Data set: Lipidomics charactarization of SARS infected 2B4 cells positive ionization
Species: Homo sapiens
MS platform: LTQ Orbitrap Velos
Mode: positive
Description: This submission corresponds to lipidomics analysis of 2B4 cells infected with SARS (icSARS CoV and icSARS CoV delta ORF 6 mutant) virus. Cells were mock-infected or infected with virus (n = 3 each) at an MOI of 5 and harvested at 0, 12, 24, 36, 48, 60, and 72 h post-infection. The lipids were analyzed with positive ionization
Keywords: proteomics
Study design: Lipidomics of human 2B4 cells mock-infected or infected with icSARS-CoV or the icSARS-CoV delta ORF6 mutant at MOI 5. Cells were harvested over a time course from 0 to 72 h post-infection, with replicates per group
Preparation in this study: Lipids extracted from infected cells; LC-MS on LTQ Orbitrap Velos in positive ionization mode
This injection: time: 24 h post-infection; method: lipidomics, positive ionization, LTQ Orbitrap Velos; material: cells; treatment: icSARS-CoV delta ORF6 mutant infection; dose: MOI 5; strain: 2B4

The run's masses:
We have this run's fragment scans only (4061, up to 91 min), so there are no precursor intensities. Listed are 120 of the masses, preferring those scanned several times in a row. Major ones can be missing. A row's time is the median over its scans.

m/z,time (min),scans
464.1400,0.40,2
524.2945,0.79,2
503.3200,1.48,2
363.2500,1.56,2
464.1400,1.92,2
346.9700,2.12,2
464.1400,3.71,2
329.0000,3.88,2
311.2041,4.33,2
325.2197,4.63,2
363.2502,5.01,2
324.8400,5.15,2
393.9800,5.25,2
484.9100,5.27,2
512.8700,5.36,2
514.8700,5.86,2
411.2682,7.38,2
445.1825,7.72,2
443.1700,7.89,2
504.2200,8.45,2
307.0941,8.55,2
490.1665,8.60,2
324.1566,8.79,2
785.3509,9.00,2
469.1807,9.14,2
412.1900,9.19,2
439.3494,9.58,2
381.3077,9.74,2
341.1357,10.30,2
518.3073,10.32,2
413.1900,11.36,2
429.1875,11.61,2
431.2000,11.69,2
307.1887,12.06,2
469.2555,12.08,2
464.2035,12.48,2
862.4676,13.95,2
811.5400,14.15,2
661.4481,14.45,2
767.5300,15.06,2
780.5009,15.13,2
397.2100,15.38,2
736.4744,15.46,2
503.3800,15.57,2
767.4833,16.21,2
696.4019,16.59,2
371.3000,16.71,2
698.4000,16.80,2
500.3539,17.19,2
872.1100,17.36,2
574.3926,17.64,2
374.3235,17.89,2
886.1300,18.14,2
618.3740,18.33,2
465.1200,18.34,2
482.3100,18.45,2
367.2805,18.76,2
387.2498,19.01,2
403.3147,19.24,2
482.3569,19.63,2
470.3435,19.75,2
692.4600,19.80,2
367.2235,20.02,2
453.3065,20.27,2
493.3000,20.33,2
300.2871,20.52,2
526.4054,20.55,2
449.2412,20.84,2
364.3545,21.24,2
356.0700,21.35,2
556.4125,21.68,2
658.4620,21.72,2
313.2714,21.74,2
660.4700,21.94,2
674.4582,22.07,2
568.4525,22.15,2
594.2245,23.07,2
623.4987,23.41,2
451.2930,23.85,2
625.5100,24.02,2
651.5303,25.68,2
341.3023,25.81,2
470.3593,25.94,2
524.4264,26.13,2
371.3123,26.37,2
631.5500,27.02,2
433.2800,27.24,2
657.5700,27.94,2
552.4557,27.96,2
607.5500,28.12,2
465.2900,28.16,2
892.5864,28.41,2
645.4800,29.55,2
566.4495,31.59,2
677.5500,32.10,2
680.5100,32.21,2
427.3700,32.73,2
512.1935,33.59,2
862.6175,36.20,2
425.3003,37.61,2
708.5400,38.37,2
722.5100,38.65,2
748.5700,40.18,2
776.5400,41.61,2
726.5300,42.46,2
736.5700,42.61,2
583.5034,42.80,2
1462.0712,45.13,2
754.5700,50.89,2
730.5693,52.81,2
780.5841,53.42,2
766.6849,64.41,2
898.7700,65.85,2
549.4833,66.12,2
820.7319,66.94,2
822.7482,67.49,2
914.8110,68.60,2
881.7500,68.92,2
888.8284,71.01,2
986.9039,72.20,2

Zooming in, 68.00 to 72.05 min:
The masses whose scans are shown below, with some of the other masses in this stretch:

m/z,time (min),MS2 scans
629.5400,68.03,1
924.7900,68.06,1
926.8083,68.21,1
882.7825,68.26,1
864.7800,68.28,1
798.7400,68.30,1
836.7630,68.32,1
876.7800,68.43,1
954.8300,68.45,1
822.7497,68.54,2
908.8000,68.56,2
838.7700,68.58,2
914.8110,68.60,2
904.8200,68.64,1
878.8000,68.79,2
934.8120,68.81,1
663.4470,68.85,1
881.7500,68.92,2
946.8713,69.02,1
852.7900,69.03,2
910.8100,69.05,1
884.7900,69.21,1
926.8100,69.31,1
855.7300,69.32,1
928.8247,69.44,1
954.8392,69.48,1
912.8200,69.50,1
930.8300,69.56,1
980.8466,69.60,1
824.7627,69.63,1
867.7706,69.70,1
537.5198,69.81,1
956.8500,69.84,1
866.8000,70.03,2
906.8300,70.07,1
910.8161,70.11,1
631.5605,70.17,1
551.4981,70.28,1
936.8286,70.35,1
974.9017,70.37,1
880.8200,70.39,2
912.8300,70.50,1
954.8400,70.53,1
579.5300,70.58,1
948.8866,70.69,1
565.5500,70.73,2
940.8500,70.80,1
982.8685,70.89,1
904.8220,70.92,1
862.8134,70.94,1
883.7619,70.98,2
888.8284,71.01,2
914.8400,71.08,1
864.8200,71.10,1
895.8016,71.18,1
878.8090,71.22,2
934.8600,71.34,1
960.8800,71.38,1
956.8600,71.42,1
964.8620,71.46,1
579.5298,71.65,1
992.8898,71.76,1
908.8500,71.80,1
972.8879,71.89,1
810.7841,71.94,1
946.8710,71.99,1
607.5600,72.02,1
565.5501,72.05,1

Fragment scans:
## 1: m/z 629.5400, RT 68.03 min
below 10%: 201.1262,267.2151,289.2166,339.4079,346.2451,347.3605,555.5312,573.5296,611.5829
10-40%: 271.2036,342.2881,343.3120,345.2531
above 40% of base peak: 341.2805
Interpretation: Formula candidates: C36H73N2O6+ 0.09. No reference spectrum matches.

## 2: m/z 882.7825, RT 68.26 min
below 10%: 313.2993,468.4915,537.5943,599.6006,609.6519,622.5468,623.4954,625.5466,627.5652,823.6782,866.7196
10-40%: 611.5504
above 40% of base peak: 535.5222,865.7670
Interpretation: Ion formula probably C57H104NO5+.

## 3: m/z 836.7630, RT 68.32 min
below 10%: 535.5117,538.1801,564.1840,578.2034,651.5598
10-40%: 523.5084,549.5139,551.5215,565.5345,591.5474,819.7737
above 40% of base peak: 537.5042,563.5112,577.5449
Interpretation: Ion formula probably C52H102NO6+. This scan alone may not settle the call.

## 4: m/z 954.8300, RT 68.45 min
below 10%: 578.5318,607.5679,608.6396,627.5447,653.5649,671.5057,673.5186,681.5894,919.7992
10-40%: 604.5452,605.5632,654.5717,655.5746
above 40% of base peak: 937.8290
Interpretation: Ion formula probably C61H110NO6+. The selected precursor is its M+2 isotope peak.

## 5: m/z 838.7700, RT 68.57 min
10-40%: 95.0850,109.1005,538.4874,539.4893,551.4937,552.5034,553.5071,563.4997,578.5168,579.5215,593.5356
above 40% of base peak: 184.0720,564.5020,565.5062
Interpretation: Fragments with one fitting formula: 109.1005 C8H13+, 95.0850 C7H11+. Formula: undetermined. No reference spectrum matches.

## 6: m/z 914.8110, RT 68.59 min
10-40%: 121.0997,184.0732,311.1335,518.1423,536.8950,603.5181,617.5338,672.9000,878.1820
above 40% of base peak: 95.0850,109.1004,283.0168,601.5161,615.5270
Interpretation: Fragments with one fitting formula: 121.0997 C9H13+, 109.1004 C8H13+, 95.0850 C7H11+. Formula: undetermined. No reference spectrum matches.

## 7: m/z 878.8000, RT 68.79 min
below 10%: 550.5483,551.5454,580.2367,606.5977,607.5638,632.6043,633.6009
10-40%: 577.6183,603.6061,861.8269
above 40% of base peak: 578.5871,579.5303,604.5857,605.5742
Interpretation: Ion formula probably C55H106NO6+. The selected precursor is its M+2 isotope peak.

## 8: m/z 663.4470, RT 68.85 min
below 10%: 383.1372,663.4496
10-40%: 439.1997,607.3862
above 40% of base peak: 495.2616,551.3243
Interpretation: Likely Tris(2,4-di-tert-butylphenyl)phosphate, CC(C)(C)c1ccc(OP(=O)(Oc2ccc(C(C)(C)C)cc2C(C)(C)C)Oc2ccc(C(C)(C)C)cc2C(C)(C)C)c(C(C)(C)C)c1 or a close isomer (C42H63O4P, [M+H]+). Class: Organic phosphoric acids and derivatives.
Peak formulas, by exact mass:
m/z 663.4496 C42H64O4P+ (precursor)
m/z 607.3862 C38H56O4P+ loss of C4H8
m/z 551.3243 C34H48O4P+ loss of C8H16
m/z 495.2616 C30H40O4P+ loss of C12H24
m/z 439.1997 C26H32O4P+
Candidates for C42H63O4P [M+H]+, with the chance of each:
Tris(2,4-di-tert-butylphenyl)phosphate, CC(C)(C)c1ccc(OP(=O)(Oc2ccc(C(C)(C)C)cc2C(C)(C)C)Oc2ccc(C(C)(C)C)cc2C(C)(C)C)c(C(C)(C)C)c1, p=0.43
tris(3,5-ditert-butylphenyl) phosphate, CC(C)(C)c1cc(OP(=O)(Oc2cc(C(C)(C)C)cc(C(C)(C)C)c2)Oc2cc(C(C)(C)C)cc(C(C)(C)C)c2)cc(C(C)(C)C)c1, p=0.04
none of these, p=0.53

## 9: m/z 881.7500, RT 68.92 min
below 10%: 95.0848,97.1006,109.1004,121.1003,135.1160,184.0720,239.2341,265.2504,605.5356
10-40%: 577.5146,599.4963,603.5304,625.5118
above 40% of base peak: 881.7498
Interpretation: Ion C55H102NaO6+, likely [M+Na]+ of C55H102O6; structure open.
Peak formulas, by exact mass:
m/z 881.7498 C55H102NaO6+ (precursor)
m/z 625.5118 C39H70NaO4+
m/z 603.5304 C39H71O4+
m/z 599.4963 C37H68NaO4+
m/z 265.2504 C18H33O+
m/z 135.1160 C10H15+
m/z 121.1003 C9H13+
m/z 109.1004 C8H13+
m/z 97.1006 C7H13+
m/z 95.0848 C7H11+

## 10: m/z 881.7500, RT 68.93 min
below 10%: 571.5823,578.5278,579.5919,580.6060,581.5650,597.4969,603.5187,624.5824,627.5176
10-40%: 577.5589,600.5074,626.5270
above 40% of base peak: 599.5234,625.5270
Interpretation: The ion is C55H102NaO6+. This scan alone may not settle the call.

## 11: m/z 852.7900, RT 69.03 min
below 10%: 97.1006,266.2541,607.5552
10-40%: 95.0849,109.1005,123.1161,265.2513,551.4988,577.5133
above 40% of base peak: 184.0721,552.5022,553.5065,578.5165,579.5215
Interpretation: Fragments with one fitting formula: 123.1161 C9H15+, 109.1005 C8H13+, 97.1006 C7H13+, 95.0849 C7H11+. Formula: undetermined. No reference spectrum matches.

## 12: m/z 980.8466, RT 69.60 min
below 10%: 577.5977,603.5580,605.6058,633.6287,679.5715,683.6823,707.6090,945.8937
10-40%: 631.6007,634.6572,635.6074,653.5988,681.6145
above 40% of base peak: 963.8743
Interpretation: Ion formula probably C63H112NO6+. The selected precursor is its M+2 isotope peak.

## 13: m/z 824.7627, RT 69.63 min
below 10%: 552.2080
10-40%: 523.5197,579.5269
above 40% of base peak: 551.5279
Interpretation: Ion formula probably C51H102NO6+.

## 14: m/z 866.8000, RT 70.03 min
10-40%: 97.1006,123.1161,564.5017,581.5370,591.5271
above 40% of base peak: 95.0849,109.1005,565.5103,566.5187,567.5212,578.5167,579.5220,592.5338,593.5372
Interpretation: Fragments with one fitting formula: 123.1161 C9H15+, 109.1005 C8H13+, 97.1006 C7H13+, 95.0849 C7H11+. Formula: undetermined. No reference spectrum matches.

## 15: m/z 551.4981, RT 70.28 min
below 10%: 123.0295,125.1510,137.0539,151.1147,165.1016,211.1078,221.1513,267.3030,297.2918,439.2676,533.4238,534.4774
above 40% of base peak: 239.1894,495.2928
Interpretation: Ion formula probably C35H67O4+. This scan alone may not settle the call.

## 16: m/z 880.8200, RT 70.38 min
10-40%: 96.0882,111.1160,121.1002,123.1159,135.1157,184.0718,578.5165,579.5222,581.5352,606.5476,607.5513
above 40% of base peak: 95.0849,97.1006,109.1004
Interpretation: Fragments with one fitting formula: 135.1157 C10H15+, 123.1159 C9H15+, 121.1002 C9H13+, 111.1160 C8H15+, 109.1004 C8H13+, 97.1006 C7H13+, 95.0849 C7H11+. Formula: undetermined. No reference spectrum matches.

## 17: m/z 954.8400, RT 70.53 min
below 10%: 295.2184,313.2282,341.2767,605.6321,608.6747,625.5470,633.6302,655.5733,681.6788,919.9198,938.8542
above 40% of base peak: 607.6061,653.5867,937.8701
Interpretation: The ion is C61H112NO6+. This scan alone may not settle the call.

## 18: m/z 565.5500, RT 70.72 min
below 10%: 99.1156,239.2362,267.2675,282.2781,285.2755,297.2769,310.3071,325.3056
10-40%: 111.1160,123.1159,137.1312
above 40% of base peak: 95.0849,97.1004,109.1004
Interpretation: Formula candidates: C37H73O3+ 0.70. If right, neutral C37H72O3, [M+H]+. If C37H73O3+: peaks explained: 297.2769 C19H37O2+, 239.2362 C16H31O+, 137.1312 C10H17+, 123.1159 C9H15+, 111.1160 C8H15+, 109.1004 C8H13+, 99.1156 C7H15+, 97.1004 C7H13+, 95.0849 C7H11+. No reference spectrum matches.

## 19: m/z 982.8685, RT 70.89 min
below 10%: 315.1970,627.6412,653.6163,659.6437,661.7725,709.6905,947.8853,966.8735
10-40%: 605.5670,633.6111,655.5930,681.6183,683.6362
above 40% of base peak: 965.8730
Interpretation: Ion formula probably C63H116NO6+.
Peak formulas, by exact mass:
m/z 965.8730 C63H115NO5+•
m/z 653.6163 C45H81O2+
m/z 633.6111 C42H81O3+
m/z 627.6412 C44H83O+

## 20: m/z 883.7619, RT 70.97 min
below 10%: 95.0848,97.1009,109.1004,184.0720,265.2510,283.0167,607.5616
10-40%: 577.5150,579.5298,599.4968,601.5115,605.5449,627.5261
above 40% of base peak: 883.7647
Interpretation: Fragments with one fitting formula: 109.1004 C8H13+, 97.1009 C7H13+, 95.0848 C7H11+. Formula: undetermined. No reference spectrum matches.

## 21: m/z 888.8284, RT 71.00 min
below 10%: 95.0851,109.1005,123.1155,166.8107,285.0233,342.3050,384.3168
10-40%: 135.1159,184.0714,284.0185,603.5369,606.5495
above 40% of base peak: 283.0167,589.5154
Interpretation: Ion formula probably C57H110NO5+. This scan alone may not settle the call.

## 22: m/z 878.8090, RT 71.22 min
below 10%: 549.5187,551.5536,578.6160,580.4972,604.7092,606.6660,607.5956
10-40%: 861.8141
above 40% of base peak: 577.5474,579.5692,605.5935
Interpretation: Ion formula probably C55H108NO6+. This scan alone may not settle the call.

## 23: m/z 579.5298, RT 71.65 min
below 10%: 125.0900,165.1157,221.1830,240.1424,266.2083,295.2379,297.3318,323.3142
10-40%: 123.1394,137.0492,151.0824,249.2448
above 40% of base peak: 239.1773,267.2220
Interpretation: The ion is C37H71O4+. This scan alone may not settle the call.

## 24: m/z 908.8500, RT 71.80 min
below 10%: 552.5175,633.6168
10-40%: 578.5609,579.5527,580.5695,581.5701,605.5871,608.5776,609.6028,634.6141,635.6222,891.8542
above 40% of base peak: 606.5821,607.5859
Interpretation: Ion formula probably C57H112NO6+. The selected precursor is its M+2 isotope peak.

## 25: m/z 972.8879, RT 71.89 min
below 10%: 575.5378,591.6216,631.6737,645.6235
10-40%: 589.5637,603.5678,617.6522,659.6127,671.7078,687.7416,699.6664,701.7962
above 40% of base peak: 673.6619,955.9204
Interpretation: Ion formula probably C62H118NO6+.

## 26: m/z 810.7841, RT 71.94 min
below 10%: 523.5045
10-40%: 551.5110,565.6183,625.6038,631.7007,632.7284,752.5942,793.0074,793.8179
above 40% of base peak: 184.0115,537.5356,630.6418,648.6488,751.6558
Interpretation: Ion formula probably C51H104NO5+. This scan alone may not settle the call.

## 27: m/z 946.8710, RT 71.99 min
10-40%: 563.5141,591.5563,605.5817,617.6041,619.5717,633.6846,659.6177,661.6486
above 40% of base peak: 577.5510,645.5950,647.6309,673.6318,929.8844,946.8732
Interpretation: Ion formula probably C60H116NO6+.
Peak formulas, by exact mass:
m/z 946.8732 C60H116NO6+ (precursor)
m/z 673.6318 C44H83NO3+•
m/z 659.6177 C43H81NO3+•
m/z 647.6309 C43H83O3+
m/z 633.6846 C44H89O+
m/z 605.5817 C40H77O3+
m/z 577.5510 C38H73O3+

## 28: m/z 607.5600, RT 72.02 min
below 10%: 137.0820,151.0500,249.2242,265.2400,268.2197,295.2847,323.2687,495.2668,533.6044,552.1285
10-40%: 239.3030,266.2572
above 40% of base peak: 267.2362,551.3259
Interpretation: The ion is C39H75O4+. This scan alone may not settle the call.

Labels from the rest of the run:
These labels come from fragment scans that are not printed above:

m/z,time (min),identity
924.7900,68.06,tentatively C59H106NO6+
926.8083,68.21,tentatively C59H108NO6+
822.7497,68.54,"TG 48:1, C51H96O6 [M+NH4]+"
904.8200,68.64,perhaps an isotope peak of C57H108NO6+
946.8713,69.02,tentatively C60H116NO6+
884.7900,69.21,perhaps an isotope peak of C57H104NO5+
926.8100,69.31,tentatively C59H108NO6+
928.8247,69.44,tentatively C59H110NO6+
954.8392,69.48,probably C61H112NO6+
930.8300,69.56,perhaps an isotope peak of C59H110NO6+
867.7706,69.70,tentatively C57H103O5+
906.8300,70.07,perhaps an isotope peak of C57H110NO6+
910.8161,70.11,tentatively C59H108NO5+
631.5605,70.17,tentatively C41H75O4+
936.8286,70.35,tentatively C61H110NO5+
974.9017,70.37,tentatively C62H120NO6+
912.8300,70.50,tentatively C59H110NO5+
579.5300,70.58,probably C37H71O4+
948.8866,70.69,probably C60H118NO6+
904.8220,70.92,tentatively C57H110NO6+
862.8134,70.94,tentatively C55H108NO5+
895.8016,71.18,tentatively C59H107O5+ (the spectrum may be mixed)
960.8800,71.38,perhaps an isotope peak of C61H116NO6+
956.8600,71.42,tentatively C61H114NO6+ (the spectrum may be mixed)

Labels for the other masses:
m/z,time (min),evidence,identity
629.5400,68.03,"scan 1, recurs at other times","unknown (perhaps background, or a peak's tail)"
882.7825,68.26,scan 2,tentatively C57H104NO5+
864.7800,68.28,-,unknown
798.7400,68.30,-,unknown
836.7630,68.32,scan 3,tentatively C52H102NO6+
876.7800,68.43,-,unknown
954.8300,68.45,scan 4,perhaps an isotope peak of C61H110NO6+
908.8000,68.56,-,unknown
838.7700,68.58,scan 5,unknown
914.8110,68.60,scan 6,unknown
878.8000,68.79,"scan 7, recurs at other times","perhaps an isotope peak of C55H106NO6+ (perhaps background, or a peak's tail)"
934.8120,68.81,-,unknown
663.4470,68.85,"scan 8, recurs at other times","likely Tris(2,4-di-tert-butylphenyl)phosphate or an isomer, C42H63O4P [M+H]+, usually a lab contaminant (perhaps background, or a peak's tail)"
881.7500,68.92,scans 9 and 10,probably C55H102O6 [M+Na]+
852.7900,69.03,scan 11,unknown
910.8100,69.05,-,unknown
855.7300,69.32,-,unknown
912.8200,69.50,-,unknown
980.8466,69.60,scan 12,perhaps an isotope peak of C63H112NO6+
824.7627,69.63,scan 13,tentatively C51H102NO6+
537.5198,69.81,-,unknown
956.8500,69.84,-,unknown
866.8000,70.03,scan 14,unknown
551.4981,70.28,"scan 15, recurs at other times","tentatively C35H67O4+ (perhaps background, or a peak's tail)"
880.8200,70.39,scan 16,unknown
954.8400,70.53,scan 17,probably C61H112NO6+
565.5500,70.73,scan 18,unknown
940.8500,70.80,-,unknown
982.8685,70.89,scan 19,tentatively C63H116NO6+
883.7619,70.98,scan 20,unknown
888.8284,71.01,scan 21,tentatively C57H110NO5+
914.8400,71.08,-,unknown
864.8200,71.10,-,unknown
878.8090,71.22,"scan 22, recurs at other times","tentatively C55H108NO6+ (perhaps background, or a peak's tail)"
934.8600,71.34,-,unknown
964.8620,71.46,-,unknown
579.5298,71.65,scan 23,probably C37H71O4+
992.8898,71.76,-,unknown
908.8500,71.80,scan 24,perhaps an isotope peak of C57H112NO6+
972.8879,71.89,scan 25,tentatively C62H118NO6+
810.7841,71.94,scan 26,tentatively C51H104NO5+
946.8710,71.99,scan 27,tentatively C60H116NO6+
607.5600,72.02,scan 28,probably C39H75O4+
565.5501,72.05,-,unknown